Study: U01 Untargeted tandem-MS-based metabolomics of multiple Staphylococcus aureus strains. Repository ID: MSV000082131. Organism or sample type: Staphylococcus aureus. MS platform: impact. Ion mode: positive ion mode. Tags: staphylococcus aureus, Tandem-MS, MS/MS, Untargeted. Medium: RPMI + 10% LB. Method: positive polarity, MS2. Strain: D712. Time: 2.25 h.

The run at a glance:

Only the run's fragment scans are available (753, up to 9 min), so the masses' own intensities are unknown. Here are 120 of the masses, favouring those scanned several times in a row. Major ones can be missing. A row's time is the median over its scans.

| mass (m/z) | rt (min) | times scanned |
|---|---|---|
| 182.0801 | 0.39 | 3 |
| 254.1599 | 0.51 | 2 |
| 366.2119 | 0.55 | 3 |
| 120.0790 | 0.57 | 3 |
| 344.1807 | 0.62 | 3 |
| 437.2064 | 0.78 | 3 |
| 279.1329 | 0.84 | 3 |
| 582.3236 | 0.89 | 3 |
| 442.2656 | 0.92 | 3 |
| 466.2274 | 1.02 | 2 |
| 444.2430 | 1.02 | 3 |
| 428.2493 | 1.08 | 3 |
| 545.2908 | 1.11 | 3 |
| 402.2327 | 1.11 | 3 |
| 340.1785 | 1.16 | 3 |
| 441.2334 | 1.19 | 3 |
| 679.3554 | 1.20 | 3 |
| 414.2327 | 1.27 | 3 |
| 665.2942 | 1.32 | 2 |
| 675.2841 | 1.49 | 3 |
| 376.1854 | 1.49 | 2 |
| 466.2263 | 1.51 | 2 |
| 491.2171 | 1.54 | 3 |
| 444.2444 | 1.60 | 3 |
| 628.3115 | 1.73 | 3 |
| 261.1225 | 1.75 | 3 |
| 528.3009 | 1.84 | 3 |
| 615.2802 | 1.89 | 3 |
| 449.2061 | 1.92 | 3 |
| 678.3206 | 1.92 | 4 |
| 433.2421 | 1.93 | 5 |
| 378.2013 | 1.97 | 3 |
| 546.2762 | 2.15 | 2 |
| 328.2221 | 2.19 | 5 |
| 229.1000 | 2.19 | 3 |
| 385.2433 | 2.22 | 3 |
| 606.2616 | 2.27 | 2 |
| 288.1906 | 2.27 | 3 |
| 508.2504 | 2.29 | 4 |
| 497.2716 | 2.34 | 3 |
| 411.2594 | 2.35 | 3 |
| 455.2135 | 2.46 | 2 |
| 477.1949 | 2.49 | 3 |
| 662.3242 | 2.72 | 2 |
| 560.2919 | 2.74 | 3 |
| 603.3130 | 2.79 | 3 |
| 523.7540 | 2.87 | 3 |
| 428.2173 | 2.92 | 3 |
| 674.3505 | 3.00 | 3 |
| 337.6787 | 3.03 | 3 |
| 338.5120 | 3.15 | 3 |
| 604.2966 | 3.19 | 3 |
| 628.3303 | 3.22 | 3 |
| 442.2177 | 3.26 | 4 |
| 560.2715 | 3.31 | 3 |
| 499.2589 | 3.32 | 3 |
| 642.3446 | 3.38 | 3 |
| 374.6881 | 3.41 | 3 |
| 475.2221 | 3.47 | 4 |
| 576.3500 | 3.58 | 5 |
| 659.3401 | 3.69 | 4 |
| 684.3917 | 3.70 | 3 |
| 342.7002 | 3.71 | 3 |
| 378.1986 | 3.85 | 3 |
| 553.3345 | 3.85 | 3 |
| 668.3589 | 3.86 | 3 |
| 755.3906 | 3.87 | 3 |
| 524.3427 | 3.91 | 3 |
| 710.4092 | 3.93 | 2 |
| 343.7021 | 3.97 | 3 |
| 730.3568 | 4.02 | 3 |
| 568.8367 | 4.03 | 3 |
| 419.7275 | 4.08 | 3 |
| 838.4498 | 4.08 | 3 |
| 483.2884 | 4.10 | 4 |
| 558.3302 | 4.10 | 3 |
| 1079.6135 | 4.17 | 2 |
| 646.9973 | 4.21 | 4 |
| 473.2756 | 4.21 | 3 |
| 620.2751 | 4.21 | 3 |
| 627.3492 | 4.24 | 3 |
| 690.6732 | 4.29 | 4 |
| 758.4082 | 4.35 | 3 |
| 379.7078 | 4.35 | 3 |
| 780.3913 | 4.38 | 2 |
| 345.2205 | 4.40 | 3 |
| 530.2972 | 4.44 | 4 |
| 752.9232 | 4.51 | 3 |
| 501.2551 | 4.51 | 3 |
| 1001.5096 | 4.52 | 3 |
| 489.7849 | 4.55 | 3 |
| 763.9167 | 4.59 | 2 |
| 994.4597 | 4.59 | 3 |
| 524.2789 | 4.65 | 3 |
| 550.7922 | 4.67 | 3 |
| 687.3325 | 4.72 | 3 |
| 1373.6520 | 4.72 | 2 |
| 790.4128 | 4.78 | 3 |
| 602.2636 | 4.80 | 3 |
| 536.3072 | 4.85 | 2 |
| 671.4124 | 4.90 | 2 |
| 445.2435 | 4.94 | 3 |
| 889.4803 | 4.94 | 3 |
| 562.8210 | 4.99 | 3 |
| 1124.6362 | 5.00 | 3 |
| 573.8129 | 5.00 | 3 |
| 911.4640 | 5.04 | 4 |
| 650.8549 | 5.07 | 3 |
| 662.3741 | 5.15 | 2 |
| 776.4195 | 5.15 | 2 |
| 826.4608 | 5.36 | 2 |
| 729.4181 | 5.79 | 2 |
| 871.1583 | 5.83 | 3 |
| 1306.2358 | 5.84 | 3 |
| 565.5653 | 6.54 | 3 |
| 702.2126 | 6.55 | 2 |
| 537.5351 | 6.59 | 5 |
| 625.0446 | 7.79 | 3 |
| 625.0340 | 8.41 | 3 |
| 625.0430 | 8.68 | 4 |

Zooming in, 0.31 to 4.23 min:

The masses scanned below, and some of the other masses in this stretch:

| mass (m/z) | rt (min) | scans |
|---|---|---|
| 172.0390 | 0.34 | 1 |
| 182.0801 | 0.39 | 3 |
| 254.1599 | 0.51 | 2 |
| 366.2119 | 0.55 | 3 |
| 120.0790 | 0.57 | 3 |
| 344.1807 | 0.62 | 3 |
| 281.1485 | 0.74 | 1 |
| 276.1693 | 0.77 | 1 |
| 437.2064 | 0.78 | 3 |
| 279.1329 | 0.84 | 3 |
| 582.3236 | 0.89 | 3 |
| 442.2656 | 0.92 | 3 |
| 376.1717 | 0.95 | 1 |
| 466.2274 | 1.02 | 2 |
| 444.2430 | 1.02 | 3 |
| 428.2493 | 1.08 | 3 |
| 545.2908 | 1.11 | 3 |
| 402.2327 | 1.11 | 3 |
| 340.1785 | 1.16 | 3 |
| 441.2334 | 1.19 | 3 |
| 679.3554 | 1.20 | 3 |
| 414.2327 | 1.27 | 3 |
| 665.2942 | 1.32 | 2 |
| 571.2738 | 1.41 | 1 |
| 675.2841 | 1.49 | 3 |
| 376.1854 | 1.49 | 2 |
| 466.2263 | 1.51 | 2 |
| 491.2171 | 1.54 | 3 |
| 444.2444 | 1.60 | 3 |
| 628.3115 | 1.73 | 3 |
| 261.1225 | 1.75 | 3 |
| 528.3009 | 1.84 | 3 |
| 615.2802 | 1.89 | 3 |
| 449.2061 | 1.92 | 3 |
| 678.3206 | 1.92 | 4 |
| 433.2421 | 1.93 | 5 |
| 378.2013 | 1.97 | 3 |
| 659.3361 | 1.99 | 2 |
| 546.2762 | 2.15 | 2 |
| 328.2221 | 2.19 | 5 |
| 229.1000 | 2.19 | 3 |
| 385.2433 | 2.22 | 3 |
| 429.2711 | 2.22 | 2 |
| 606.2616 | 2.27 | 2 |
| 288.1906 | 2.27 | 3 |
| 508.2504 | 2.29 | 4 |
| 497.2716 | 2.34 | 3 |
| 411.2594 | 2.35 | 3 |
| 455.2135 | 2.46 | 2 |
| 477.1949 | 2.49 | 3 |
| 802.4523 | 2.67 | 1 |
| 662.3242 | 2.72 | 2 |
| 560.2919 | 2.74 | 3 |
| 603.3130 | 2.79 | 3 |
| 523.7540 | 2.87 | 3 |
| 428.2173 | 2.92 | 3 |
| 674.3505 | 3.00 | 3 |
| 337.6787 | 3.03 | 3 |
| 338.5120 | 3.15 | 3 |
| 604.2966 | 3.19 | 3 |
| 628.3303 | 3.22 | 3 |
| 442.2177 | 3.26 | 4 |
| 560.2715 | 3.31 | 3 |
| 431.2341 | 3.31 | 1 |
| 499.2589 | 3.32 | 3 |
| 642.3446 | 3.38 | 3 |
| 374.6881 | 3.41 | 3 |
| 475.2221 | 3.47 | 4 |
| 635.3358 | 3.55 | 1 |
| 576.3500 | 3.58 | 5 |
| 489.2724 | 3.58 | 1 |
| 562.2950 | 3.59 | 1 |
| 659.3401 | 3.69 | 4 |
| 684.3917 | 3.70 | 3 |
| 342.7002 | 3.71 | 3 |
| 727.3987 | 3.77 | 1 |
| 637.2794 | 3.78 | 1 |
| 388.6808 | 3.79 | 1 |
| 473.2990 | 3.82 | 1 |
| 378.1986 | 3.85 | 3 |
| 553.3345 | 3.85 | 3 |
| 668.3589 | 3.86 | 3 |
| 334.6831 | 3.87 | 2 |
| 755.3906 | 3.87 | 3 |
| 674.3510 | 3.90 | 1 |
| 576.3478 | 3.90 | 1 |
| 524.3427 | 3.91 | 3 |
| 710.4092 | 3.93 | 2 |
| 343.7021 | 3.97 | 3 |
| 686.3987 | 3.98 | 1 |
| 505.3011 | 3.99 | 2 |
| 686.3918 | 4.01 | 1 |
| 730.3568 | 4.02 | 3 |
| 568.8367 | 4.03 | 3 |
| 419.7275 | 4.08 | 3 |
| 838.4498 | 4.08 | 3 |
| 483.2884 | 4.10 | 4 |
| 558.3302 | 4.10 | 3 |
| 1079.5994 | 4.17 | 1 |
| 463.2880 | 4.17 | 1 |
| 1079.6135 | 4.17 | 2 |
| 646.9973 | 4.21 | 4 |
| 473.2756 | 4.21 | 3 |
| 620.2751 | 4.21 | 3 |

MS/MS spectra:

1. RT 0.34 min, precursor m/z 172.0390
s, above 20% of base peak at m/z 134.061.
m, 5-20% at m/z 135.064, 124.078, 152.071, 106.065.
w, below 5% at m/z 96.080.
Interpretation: Fragments with one fitting formula: 106.065 C7H8N+.

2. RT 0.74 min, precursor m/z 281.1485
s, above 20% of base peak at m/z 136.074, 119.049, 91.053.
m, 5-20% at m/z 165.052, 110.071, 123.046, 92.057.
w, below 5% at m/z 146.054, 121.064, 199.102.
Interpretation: Ion C14H21N2O4+, likely [M+H]+ of C14H20N2O4; structure open. Confidence 0.92. Likely class: Carboxylic acids and derivatives.
Candidates for C14H20N2O4 [M+H]+, with the chance of each:
- Val-Tyr, CC(C)C(N)C(=O)NC(Cc1ccc(O)cc1)C(=O)O (8%)
- Tyrosyl-Valine, CC(C)C(NC(=O)C(N)Cc1ccc(O)cc1)C(=O)O (5%)
- 2-(5-aminopentanoylamino)-3-(4-hydroxyphenyl)propanoic acid, NCCCCC(=O)NC(Cc1ccc(O)cc1)C(=O)O (3%)
- not listed (84%)
Annotated peaks:
- 91.053 C7H7+ (loss of C7H14N2O4)
- 119.049 C8H7O+ (loss of C6H14N2O3)
- 136.074 C8H10NO+ (loss of C6H11NO3)

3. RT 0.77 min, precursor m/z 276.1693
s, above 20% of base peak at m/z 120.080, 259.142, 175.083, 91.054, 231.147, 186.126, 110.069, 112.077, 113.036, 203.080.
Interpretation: The ion is C15H22N3O2+. Confidence 1.00. Likely class: Carboxylic acids and derivatives.
Candidates for C15H21N3O2 [M+H]+, with the chance of each:
- 3-(4-aminobutyl)-6-benzylpiperazine-2,5-dione, NCCCCC1NC(=O)C(Cc2ccccc2)NC1=O (41%)
- not listed (59%)
Annotated peaks:
- 91.054 C7H7+ (loss of C8H15N3O2)
- 110.069 C5H8N3+ (loss of C10H14O2)
- 120.080 C8H10N+ (loss of C7H12N2O2)
- 186.126 C13H16N+ (loss of C2H6N2O2)
- 203.080 C11H11N2O2+ (loss of C4H11N)
- 231.147 C14H19N2O+ (loss of CH3NO)
- 259.142 C15H19N2O2+ (loss of NH3)

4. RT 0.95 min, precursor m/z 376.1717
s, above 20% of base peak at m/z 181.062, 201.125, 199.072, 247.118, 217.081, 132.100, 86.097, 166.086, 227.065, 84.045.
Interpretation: Ion C15H26N3O8+, likely [M+H]+ of C15H25N3O8; structure open. Confidence 0.96.
Candidates for C15H25N3O8 [M+H]+, with the chance of each:
- Glu-Asp-Leu, CC(C)CC(NC(=O)C(CC(=O)O)NC(=O)C(N)CCC(=O)O)C(=O)O (18%)
- Glu-Asp-Ile, CCC(C)C(NC(=O)C(CC(=O)O)NC(=O)C(N)CCC(=O)O)C(=O)O (8%)
- not listed (74%)
Annotated peaks:
- 84.045 C4H6NO+
- 86.097 C5H12N+
- 132.100 C6H14NO2+
- 166.086 C9H12NO2+
- 217.081 C8H13N2O5+ (loss of C7H13NO3)
- 227.065 C9H11N2O5+ (loss of C6H15NO3)
- 247.118 C11H19O6+ (loss of C4H7N3O2)

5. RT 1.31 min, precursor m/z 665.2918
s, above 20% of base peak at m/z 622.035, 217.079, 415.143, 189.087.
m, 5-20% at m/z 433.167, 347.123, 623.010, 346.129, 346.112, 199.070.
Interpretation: Ion C26H45N6O14+, likely [M+H]+ of C26H44N6O14; structure open. This scan alone may not settle the call. Confidence 0.74.
Annotated peaks:
- 199.070 C8H11N2O4+

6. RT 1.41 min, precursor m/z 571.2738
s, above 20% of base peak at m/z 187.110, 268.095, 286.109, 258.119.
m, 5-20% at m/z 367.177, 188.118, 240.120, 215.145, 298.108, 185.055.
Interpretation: Ion C24H39N6O10+, likely [M+H]+ of C24H38N6O10; structure open. This scan alone may not settle the call. Confidence 0.76.
Annotated peaks:
- 188.118 C11H14N3+
- 268.095 C16H14NO3+

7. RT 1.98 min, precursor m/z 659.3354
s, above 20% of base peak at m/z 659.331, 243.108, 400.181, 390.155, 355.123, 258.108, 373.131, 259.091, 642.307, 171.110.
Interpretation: Ion C27H47N8O11+, likely [M+H]+ of C27H46N8O11; structure open. Confidence 0.91. Likely class: Polypeptides.
Annotated peaks:
- 642.307 C27H44N7O11+ (loss of NH3)
- 659.331 C27H47N8O11+ (precursor)

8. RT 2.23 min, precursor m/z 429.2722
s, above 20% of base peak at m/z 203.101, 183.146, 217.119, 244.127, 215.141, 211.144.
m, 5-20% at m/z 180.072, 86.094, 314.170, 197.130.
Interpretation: Ion C20H37N4O6+, likely [M+H]+ of C20H36N4O6; structure open. Confidence 0.93. Likely class: Polypeptides.
Annotated peaks:
- 203.101 C8H15N2O4+
- 211.144 C11H19N2O2+
- 217.119 C9H17N2O4+
- 244.127 C10H18N3O4+ (loss of C10H19NO2)
- 314.170 C14H24N3O5+ (loss of C6H13NO)

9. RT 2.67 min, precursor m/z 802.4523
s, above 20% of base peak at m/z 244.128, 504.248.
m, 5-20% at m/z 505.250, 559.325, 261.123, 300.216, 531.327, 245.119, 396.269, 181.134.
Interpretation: Ion C38H60N9O10+, likely [M+H]+ of C38H59N9O10; structure open. This scan alone may not settle the call. Confidence 0.71.
Candidates for C38H59N9O10 [M+H]+, with the chance of each:
- CC(NC(=O)C(N)CCCCN)C(=O)NC(C(=O)N1CCCC1C(=O)NC(Cc1ccc(O)cc1)C(=O)N1CCCC1C(=O)NC(CCC(N)=O)C(=O)O)C(C)C (22%)
- not listed (78%)
Annotated peaks:
- 181.134 C10H17N2O+

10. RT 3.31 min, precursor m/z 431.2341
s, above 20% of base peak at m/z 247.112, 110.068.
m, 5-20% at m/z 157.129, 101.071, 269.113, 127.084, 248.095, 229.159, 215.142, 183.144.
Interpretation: The ion is C19H35N4O5S+. This scan alone may not settle the call.

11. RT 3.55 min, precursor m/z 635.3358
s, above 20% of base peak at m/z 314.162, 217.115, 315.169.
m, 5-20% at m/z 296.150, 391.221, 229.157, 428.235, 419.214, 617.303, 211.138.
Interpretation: Ion C30H47N6O9+, likely [M+H]+ of C30H46N6O9; structure open. This scan alone may not settle the call. Confidence 0.87.
Candidates for C30H46N6O9 [M+H]+, with the chance of each:
- CC(C)CC(NC(=O)C1CCCN1C(=O)C1CCC(=O)N1)C(=O)N1CCCC1C(=O)N1CCCC1C(=O)NC(C(=O)O)C(C)O (in silico) (11%)
- not listed (89%)
Annotated peaks:
- 211.138 C6H19N4O4+
- 229.157 C16H21O+
- 314.162 C21H20N3+
- 315.169 C18H23N2O3+

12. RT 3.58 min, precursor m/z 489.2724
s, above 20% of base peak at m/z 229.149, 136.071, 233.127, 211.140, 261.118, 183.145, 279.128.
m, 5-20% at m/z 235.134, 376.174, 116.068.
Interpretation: The ion is C25H37N4O6+. Confidence 0.97. Likely class: Polypeptides. This scan alone may not settle the call.
Annotated peaks:
- 136.071 C3H10N3O3+
- 211.140 C6H19N4O4+
- 233.127 C13H17N2O2+
- 261.118 C9H17N4O5+
- 279.128 C9H19N4O6+
- 376.174 C20H26NO6+ (loss of C5H11N3)

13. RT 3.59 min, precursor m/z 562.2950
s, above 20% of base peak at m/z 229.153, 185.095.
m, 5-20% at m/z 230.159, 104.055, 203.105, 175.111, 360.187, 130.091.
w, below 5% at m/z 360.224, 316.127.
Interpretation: Ion C24H44N5O8S+, likely [M+H]+ of C24H43N5O8S; structure open. Confidence 0.89.
Annotated peaks:
- 175.111 C12H15O+
- 185.095 C13H13O+
- 203.105 C13H15O2+
- 229.153 C11H21N2O3+
- 230.159 C9H20N5O2+
- 316.127 C8H22N5O6S+

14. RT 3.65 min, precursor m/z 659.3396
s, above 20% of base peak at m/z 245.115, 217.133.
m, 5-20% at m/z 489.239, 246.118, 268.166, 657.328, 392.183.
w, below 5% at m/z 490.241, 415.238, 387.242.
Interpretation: [M+H]+ of C32H46N6O9; probably CC(NC(=O)C(N)C(C)C)C(=O)N1CCCC1C(=O)NC(Cc1ccccc1)C(=O)N1CCCC1C(=O)NC(CCC(=O)O)C(=O)O or a near isomer. Confidence 0.80. Likely class: Carboxylic acids and derivatives.
Annotated peaks:
- 217.133 C13H17N2O+
- 489.239 C29H33N2O5+

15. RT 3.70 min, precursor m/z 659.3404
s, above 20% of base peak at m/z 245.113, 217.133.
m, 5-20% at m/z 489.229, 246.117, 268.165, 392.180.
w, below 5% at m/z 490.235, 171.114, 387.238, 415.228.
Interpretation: [M+H]+ of C32H46N6O9; probably CC(NC(=O)C(N)C(C)C)C(=O)N1CCCC1C(=O)NC(Cc1ccccc1)C(=O)N1CCCC1C(=O)NC(CCC(=O)O)C(=O)O or a near isomer. Confidence 0.80. Likely class: Carboxylic acids and derivatives.
Annotated peaks:
- 217.133 C13H17N2O+
- 268.165 C13H22N3O3+
- 392.180 C19H26N3O6+

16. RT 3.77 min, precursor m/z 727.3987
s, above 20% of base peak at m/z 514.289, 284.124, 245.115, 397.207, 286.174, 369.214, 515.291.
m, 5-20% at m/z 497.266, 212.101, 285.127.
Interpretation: Best ion formula, uncertain: C32H55N8O11+. Confidence 0.88.
Annotated peaks:
- 212.101 C9H14N3O3+

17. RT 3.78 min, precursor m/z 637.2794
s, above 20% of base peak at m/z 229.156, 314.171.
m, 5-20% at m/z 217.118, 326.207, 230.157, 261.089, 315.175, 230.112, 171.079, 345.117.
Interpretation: Best ion formula, uncertain: C26H45N4O12S+. Confidence 0.54.
Annotated peaks:
- 171.079 C12H11O+
- 217.118 C9H17N2O4+
- 230.112 C9H16N3O4+

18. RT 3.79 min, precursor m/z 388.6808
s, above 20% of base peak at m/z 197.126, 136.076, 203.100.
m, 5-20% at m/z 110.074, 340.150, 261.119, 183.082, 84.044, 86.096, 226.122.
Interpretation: Fragments with one fitting formula: 86.096 C5H12N+, 84.044 C4H6NO+.

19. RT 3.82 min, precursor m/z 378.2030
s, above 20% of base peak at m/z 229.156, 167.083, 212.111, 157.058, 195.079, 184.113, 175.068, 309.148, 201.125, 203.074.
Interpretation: Best ion formula, uncertain: C19H28N3O5+. This scan alone may not settle the call.

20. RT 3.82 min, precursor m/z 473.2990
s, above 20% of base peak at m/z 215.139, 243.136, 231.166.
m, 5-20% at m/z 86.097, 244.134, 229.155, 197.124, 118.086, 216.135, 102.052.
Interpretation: Ion C22H41N4O7+, likely [M+H]+ of C22H40N4O7; structure open. Confidence 0.89.
Annotated peaks:
- 86.097 C5H12N+
- 118.086 C5H12NO2+
- 197.124 C5H17N4O4+
- 215.139 C10H19N2O3+
- 243.136 C16H19O2+
- 244.134 C15H18NO2+

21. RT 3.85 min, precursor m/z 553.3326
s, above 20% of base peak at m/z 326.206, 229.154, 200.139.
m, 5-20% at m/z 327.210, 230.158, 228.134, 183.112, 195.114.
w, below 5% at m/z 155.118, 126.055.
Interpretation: [M+H]+ of C26H44N6O7; a weak lead is CCC(C)C(NC(=O)C(N)CC(N)=O)C(=O)N1CCCC1C(=O)N1CCCC1C(=O)NC(CC(C)C)C(=O)O or something close to it. Confidence 0.52. Likely class: Polypeptides.
Annotated peaks:
- 155.118 C8H15N2O+
- 183.112 C9H15N2O2+
- 229.154 C11H21N2O3+
- 326.206 C16H28N3O4+

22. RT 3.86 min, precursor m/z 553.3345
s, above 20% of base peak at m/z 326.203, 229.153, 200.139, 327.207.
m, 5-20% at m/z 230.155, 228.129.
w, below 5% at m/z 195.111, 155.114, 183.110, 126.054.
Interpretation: [M+H]+ of C26H44N6O7; a weak lead is CCC(C)C(NC(=O)C(N)CC(N)=O)C(=O)N1CCCC1C(=O)N1CCCC1C(=O)NC(CC(C)C)C(=O)O or something close to it. Confidence 0.52. Likely class: Polypeptides.
Annotated peaks:
- 195.111 C10H15N2O2+
- 200.139 C9H18N3O2+
- 228.129 C5H18N5O5+
- 229.153 C11H21N2O3+
- 326.203 C11H28N5O6+

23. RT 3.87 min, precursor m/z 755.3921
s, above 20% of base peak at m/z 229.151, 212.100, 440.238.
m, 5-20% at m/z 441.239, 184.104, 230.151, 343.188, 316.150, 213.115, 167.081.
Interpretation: Ion C33H55N8O12+, likely [M+H]+ of C33H54N8O12; structure open. This scan alone may not settle the call. Confidence 0.80.
Annotated peaks:
- 167.081 C8H11N2O2+

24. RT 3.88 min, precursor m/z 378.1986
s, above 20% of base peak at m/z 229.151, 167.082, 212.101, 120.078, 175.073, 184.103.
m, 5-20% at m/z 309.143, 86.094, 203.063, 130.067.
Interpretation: Best ion formula, uncertain: C19H28N3O5+. This scan alone may not settle the call. Much of the strong signal is not assigned to this ion.

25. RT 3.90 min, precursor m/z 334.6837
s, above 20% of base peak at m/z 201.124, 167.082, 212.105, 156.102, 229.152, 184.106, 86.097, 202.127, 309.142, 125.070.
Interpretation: Fragments with one fitting formula: 86.097 C5H12N+. Often a marker: 86.097 (leucine or isoleucine immonium); isomers are possible.

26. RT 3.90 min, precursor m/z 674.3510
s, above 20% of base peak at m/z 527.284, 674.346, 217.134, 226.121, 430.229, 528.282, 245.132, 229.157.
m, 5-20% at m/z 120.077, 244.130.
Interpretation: [M+H]+ of C32H47N7O9; a weak lead is CC(C)C(NC(=O)C(CO)NC(=O)C(CCC(N)=O)NC(=O)C1CCCN1C(=O)C1CCCN1C(=O)C(N)Cc1ccccc1)C(=O)O or something close to it. Confidence 0.69. Likely class: Polypeptides.
Annotated peaks:
- 120.077 C3H10N3O2+
- 217.134 C13H17N2O+
- 226.121 C15H16NO+
- 229.157 C16H21O+
- 245.132 C19H17+
- 674.346 C32H48N7O9+ (precursor)

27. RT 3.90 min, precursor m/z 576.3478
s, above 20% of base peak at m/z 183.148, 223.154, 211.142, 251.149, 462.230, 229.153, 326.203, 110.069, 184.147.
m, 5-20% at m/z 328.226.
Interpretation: Ion C28H46N7O6+, likely [M+H]+ of C28H45N7O6; structure open. Confidence 0.91. Likely class: Polypeptides. This scan alone may not settle the call.
Annotated peaks:
- 110.069 C5H8N3+
- 183.148 C10H19N2O+
- 211.142 C11H19N2O2+
- 229.153 C11H21N2O3+
- 462.230 C22H32N5O6+ (loss of C6H14N2)

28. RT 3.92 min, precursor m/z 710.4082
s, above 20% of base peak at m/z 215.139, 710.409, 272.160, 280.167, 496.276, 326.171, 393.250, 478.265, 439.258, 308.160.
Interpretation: [M+H]+ of C33H55N7O10; a weak lead is CC(C)CC(NC(=O)C(NC(=O)C1CCCN1C(=O)C(N)CCC(=O)O)C(C)C)C(=O)NCC(=O)N1CCCC1C(=O)NC(C(=O)O)C(C)C or something close to it. Confidence 0.66. Likely class: Polypeptides.
Annotated peaks:
- 215.139 C10H19N2O3+
- 280.167 C19H22NO+
- 496.276 C23H38N5O7+
- 710.409 C33H56N7O10+ (precursor)

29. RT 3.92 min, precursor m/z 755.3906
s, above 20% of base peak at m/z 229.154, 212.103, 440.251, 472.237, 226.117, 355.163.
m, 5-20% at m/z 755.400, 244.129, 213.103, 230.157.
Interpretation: Ion C33H55N8O12+, likely [M+H]+ of C33H54N8O12; structure open. Confidence 0.79.
Annotated peaks:
- 226.117 C10H16N3O3+
- 229.154 C11H21N2O3+

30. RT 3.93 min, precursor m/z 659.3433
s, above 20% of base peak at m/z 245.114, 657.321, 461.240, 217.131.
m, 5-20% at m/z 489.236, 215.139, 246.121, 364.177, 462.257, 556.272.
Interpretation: Best ion formula, uncertain: C32H47N6O9+. This scan alone may not settle the call. Confidence 0.70.
Candidates for C32H46N6O9 [M+H]+, with the chance of each:
- CC(NC(=O)C(N)C(C)C)C(=O)N1CCCC1C(=O)NC(Cc1ccccc1)C(=O)N1CCCC1C(=O)NC(CCC(=O)O)C(=O)O (43%)
- not listed (57%)
Annotated peaks:
- 215.139 C10H19N2O3+
- 217.131 C13H17N2O+
- 246.121 C13H16N3O2+
- 364.177 C20H22N5O2+
- 556.272 C28H38N5O7+ (loss of C4H9NO2)

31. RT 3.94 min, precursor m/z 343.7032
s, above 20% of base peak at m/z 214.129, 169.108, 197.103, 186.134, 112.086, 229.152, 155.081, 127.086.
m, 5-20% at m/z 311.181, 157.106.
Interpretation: No annotation.

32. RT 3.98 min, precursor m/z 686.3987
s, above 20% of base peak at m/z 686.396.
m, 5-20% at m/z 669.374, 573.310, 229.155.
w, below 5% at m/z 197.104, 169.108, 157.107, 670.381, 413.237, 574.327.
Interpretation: [M+H]+ of C33H51N9O7; a weak lead is CCC(C)C(NC(=O)C1CCCN1C(=O)C(Cc1ccccc1)NC(=O)C1CCCN1C(=O)CNC(=O)C(N)CCCNC(=N)N)C(=O)O or something close to it. Confidence 0.61. Likely class: Polypeptides.
Annotated peaks:
- 157.107 C6H13N4O+
- 169.108 C7H13N4O+
- 229.155 C11H21N2O3+
- 573.310 C27H41N8O6+ (loss of C6H11NO)
- 574.327 C28H44N7O6+ (loss of C5H8N2O)
- 669.374 C33H49N8O7+ (loss of NH3)
- 686.396 C33H52N9O7+ (precursor)

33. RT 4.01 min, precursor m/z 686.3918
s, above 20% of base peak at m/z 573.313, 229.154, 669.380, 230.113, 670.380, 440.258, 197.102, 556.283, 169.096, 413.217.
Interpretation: [M+H]+ of C33H51N9O7; a weak lead is CCC(C)C(NC(=O)C1CCCN1C(=O)C(Cc1ccccc1)NC(=O)C1CCCN1C(=O)CNC(=O)C(N)CCCNC(=N)N)C(=O)O or something close to it. Confidence 0.51. Likely class: Polypeptides.
Candidates for C33H51N9O7 [M+H]+, with the chance of each:
- CCC(C)C(NC(=O)C1CCCN1C(=O)C(Cc1ccccc1)NC(=O)C1CCCN1C(=O)CNC(=O)C(N)CCCNC(=N)N)C(=O)O (41%)
- CC(C)CC(NC(=O)C1CCCN1C(=O)C(Cc1ccccc1)NC(=O)C1CCCN1C(=O)CNC(=O)C(N)CCCNC(=N)N)C(=O)O (in silico) (3%)
- not listed (56%)
Annotated peaks:
- 169.096 C8H13N2O2+
- 229.154 C11H21N2O3+
- 413.217 C22H29N4O4+
- 556.283 C27H38N7O6+ (loss of C6H14N2O)

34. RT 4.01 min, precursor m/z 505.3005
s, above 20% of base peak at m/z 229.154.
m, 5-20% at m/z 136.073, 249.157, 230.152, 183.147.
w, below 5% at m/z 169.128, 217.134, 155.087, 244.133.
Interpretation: [M+H]+ of C26H40N4O6; a weak lead is CCC(C)C(NC(=O)C1CCCN1C(=O)C(NC(=O)C(N)Cc1ccc(O)cc1)C(C)CC)C(=O)O or something close to it. Confidence 0.52.
Candidates for C26H40N4O6 [M+H]+, with the chance of each:
- CCC(C)C(NC(=O)C1CCCN1C(=O)C(NC(=O)C(N)Cc1ccc(O)cc1)C(C)CC)C(=O)O (38%)
- CCC(C)C(NC(=O)C1CCCN1C(=O)C(CC(C)C)NC(=O)C(N)Cc1ccc(O)cc1)C(=O)O (in silico) (3%)
- CCC(C)C(NC(=O)C(N)Cc1ccc(O)cc1)C(=O)N1CCCC1C(=O)NC(CC(C)C)C(=O)O (in silico) (3%)
- not listed (56%)
Annotated peaks:
- 229.154 C11H21N2O3+
- 230.152 C15H20NO+
- 249.157 C14H21N2O2+

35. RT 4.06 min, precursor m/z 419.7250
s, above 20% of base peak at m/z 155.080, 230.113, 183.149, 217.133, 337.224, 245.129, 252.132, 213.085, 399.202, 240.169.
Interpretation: No annotation.

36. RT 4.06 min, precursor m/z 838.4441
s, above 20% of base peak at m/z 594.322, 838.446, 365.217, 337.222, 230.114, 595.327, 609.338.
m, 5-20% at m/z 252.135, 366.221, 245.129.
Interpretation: [M+H]+ of C41H59N9O10; a weak lead is CCC(C)C(NC(=O)C1CCCN1C(=O)CNC(=O)C1CCCN1C(=O)C(Cc1ccccc1)NC(=O)C1CCCN1)C(=O)N1CCCC1C(=O)NC(CC(N)=O)C(=O)O or something close to it. Confidence 0.52. Likely class: Peptidomimetics.

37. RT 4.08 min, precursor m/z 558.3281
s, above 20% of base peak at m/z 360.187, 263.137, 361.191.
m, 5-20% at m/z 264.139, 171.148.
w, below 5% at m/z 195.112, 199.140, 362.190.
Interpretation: [M+H]+ of C29H43N5O6; probably CC(C)C(N)C(=O)NC(C(=O)N1CCCC1C(=O)N1CCCC1C(=O)NC(Cc1ccccc1)C(=O)O)C(C)C or a near isomer. Confidence 0.79. Likely class: Polypeptides.
Annotated peaks:
- 171.148 C9H19N2O+
- 195.112 C10H15N2O2+
- 263.137 C14H19N2O3+
- 360.187 C14H26N5O6+ (loss of C15H18)

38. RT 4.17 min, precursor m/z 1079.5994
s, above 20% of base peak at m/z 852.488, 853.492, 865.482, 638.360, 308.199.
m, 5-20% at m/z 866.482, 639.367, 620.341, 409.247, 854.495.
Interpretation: [M+H]+ of C49H82N12O15; a weak lead is CCC(C)C(NC(=O)C(N)CC(N)=O)C(=O)N1CCCC1C(=O)N1CCCC1C(=O)NC(CC(C)C)C(=O)NC(C(=O)NC(CCC(N)=O)C(=O)NC(C(=O)N1CCCC1C(=O)NC(C(=O)O)C(C)C)C(C)O)C(C)O or something close to it. Confidence 0.50. Likely class: Polypeptides.
Candidates for C49H82N12O15 [M+H]+, with the chance of each:
- CCC(C)C(NC(=O)C(N)CC(N)=O)C(=O)N1CCCC1C(=O)N1CCCC1C(=O)NC(CC(C)C)C(=O)NC(C(=O)NC(CCC(N)=O)C(=O)NC(C(=O)N1CCCC1C(=O)NC(C(=O)O)C(C)C)C(C)O)C(C)O (34%)
- CC(C)CC(NC(=O)C1CCCN1C(=O)C1CCCN1C(=O)C(CC(C)C)NC(=O)C(N)CC(N)=O)C(=O)NC(C(=O)NC(CCC(N)=O)C(=O)NC(C(=O)N1CCCC1C(=O)NC(C(=O)O)C(C)C)C(C)O)C(C)O (in silico) (3%)
- not listed (63%)
Annotated peaks:
- 308.199 C21H26NO+

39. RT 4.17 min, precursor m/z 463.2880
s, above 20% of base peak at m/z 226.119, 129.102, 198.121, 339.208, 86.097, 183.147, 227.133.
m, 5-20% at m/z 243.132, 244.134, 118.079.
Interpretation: Fragments with one fitting formula: 86.097 C5H12N+. Often a marker: 86.097 (leucine or isoleucine immonium); isomers are possible.

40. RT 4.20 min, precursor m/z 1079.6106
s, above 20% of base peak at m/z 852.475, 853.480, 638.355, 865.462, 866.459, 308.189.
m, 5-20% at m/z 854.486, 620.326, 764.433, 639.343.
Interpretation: [M+H]+ of C49H82N12O15; a weak lead is CCC(C)C(NC(=O)C(N)CC(N)=O)C(=O)N1CCCC1C(=O)N1CCCC1C(=O)NC(CC(C)C)C(=O)NC(C(=O)NC(CCC(N)=O)C(=O)NC(C(=O)N1CCCC1C(=O)NC(C(=O)O)C(C)C)C(C)O)C(C)O or something close to it. Confidence 0.51. Likely class: Polypeptides.

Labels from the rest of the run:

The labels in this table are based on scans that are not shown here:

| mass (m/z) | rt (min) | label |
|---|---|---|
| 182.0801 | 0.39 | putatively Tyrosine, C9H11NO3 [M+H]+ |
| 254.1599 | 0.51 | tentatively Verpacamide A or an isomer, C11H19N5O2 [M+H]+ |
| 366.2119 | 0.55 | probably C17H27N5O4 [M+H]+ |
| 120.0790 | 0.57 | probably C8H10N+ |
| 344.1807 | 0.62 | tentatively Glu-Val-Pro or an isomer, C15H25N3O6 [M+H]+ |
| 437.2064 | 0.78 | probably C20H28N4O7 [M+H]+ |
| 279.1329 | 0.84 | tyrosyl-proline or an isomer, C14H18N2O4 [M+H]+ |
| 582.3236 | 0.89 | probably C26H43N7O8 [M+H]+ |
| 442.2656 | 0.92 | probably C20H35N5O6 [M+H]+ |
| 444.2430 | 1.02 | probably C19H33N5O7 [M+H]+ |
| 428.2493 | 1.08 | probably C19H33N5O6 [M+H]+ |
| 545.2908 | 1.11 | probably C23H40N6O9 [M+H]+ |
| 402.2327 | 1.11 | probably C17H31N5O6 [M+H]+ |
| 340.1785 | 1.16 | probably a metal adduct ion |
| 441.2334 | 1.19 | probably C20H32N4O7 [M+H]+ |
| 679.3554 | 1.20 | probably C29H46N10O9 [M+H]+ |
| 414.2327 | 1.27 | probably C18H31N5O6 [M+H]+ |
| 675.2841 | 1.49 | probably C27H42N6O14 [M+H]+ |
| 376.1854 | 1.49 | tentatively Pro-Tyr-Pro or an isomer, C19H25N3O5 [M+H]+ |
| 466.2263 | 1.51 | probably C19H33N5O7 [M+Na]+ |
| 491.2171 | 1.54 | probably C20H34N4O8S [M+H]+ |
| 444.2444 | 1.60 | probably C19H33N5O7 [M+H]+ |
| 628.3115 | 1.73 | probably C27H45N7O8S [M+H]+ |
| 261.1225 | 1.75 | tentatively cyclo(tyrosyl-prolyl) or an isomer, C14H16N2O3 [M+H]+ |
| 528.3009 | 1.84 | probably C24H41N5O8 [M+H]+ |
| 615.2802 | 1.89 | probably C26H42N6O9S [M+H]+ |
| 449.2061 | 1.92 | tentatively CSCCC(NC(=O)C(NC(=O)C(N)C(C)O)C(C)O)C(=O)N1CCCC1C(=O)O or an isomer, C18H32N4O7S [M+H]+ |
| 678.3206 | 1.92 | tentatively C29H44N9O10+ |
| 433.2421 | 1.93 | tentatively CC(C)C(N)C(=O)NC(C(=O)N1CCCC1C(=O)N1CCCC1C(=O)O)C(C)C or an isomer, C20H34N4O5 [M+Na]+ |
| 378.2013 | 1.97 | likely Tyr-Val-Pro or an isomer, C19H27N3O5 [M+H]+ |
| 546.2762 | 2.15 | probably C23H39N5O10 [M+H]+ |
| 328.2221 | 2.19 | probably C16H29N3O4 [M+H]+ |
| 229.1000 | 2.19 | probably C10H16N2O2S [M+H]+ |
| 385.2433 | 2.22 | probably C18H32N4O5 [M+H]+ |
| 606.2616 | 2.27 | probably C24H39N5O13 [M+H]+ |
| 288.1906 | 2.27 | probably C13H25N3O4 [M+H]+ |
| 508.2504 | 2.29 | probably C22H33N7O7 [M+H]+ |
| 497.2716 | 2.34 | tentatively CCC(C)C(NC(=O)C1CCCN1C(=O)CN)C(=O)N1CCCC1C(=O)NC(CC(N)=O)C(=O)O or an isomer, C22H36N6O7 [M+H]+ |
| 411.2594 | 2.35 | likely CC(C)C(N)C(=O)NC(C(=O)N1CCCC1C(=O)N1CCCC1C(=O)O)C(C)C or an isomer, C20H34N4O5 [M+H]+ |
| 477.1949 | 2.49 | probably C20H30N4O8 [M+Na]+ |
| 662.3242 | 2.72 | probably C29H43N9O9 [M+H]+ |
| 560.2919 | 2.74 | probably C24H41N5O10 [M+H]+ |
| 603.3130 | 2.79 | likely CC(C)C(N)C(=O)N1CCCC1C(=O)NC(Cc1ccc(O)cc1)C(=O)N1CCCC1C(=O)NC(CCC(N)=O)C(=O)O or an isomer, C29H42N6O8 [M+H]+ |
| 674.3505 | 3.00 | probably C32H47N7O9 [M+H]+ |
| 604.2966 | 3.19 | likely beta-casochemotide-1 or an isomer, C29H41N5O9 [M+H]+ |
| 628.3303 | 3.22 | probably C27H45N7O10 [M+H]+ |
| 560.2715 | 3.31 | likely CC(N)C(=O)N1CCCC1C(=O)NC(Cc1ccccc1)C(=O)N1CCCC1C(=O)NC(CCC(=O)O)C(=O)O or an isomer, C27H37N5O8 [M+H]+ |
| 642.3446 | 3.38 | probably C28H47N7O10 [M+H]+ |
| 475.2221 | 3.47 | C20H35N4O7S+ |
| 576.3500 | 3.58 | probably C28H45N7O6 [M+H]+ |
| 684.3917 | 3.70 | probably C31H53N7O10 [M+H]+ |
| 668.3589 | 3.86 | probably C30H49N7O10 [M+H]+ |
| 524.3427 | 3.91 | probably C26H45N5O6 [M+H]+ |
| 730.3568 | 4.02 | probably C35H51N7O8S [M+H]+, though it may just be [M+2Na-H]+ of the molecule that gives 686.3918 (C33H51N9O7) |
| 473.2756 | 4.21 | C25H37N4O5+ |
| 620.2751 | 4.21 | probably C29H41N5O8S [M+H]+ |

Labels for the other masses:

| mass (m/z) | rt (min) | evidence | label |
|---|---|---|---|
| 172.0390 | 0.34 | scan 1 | unknown |
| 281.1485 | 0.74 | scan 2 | probably C14H20N2O4 [M+H]+ |
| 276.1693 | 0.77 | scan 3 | C15H22N3O2+ |
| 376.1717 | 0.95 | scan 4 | probably C15H25N3O8 [M+H]+ |
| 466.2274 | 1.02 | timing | probably [M+Na]+ of the molecule that gives 444.2430 (C19H33N5O7) |
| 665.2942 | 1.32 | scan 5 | probably C26H44N6O14 [M+H]+ |
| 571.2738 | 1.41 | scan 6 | probably C24H38N6O10 [M+H]+ |
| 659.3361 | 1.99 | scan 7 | probably C27H46N8O11 [M+H]+ |
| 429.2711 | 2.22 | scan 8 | probably C20H36N4O6 [M+H]+ |
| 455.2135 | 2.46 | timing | probably [M+H]+ of the molecule that gives 477.1949 (C20H30N4O8) |
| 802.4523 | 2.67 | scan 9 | probably C38H59N9O10 [M+H]+ |
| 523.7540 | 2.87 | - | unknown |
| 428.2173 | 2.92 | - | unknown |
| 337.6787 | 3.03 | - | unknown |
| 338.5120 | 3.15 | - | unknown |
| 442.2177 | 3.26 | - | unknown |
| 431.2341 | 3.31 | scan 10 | probably C19H35N4O5S+ |
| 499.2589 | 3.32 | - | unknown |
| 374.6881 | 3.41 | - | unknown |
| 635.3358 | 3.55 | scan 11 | probably C30H46N6O9 [M+H]+ |
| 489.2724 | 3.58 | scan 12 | probably C25H37N4O6+ |
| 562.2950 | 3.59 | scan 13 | probably C24H43N5O8S [M+H]+ |
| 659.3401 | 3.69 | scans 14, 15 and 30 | likely CC(NC(=O)C(N)C(C)C)C(=O)N1CCCC1C(=O)NC(Cc1ccccc1)C(=O)N1CCCC1C(=O)NC(CCC(=O)O)C(=O)O or an isomer, C32H46N6O9 [M+H]+ |
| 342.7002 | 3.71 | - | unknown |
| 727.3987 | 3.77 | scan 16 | tentatively C32H55N8O11+ |
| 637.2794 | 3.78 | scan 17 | tentatively C26H45N4O12S+ |
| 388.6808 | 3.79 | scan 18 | unknown |
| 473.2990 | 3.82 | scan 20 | probably C22H40N4O7 [M+H]+ |
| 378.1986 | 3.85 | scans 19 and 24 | tentatively C19H28N3O5+ |
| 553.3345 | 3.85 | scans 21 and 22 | tentatively CCC(C)C(NC(=O)C(N)CC(N)=O)C(=O)N1CCCC1C(=O)N1CCCC1C(=O)NC(CC(C)C)C(=O)O or an isomer, C26H44N6O7 [M+H]+ |
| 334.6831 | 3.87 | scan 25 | unknown |
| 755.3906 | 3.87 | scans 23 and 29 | probably C33H54N8O12 [M+H]+ |
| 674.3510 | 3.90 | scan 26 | tentatively CC(C)C(NC(=O)C(CO)NC(=O)C(CCC(N)=O)NC(=O)C1CCCN1C(=O)C1CCCN1C(=O)C(N)Cc1ccccc1)C(=O)O or an isomer, C32H47N7O9 [M+H]+ |
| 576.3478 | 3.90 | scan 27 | probably C28H45N7O6 [M+H]+ |
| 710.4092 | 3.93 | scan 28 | tentatively CC(C)CC(NC(=O)C(NC(=O)C1CCCN1C(=O)C(N)CCC(=O)O)C(C)C)C(=O)NCC(=O)N1CCCC1C(=O)NC(C(=O)O)C(C)C or an isomer, C33H55N7O10 [M+H]+ |
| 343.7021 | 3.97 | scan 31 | unknown |
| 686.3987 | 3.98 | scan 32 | tentatively CCC(C)C(NC(=O)C1CCCN1C(=O)C(Cc1ccccc1)NC(=O)C1CCCN1C(=O)CNC(=O)C(N)CCCNC(=N)N)C(=O)O or an isomer, C33H51N9O7 [M+H]+ |
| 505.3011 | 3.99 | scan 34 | tentatively CCC(C)C(NC(=O)C1CCCN1C(=O)C(NC(=O)C(N)Cc1ccc(O)cc1)C(C)CC)C(=O)O or an isomer, C26H40N4O6 [M+H]+ |
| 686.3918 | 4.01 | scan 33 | tentatively CCC(C)C(NC(=O)C1CCCN1C(=O)C(Cc1ccccc1)NC(=O)C1CCCN1C(=O)CNC(=O)C(N)CCCNC(=N)N)C(=O)O or an isomer, C33H51N9O7 [M+H]+ |
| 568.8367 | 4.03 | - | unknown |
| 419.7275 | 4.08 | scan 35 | unknown |
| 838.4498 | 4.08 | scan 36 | tentatively CCC(C)C(NC(=O)C1CCCN1C(=O)CNC(=O)C1CCCN1C(=O)C(Cc1ccccc1)NC(=O)C1CCCN1)C(=O)N1CCCC1C(=O)NC(CC(N)=O)C(=O)O or an isomer, C41H59N9O10 [M+H]+ |
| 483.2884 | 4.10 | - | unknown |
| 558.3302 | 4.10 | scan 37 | likely CC(C)C(N)C(=O)NC(C(=O)N1CCCC1C(=O)N1CCCC1C(=O)NC(Cc1ccccc1)C(=O)O)C(C)C or an isomer, C29H43N5O6 [M+H]+ |
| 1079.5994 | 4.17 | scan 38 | tentatively CCC(C)C(NC(=O)C(N)CC(N)=O)C(=O)N1CCCC1C(=O)N1CCCC1C(=O)NC(CC(C)C)C(=O)NC(C(=O)NC(CCC(N)=O)C(=O)NC(C(=O)N1CCCC1C(=O)NC(C(=O)O)C(C)C)C(C)O)C(C)O or an isomer, C49H82N12O15 [M+H]+ |
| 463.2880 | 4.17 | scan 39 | unknown |
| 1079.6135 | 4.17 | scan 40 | tentatively CCC(C)C(NC(=O)C(N)CC(N)=O)C(=O)N1CCCC1C(=O)N1CCCC1C(=O)NC(CC(C)C)C(=O)NC(C(=O)NC(CCC(N)=O)C(=O)NC(C(=O)N1CCCC1C(=O)NC(C(=O)O)C(C)C)C(C)O)C(C)O or an isomer, C49H82N12O15 [M+H]+ |
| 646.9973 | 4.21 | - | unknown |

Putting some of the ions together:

- At 1.02 min, 2 masses probably come from one molecule, C19H33N5O7: 444.2430 [M+H]+ and 466.2274 [M+Na]+.
- At 2.49 min, 2 masses probably come from one molecule, C20H30N4O8: 477.1949 [M+Na]+ and 455.2135 [M+H]+.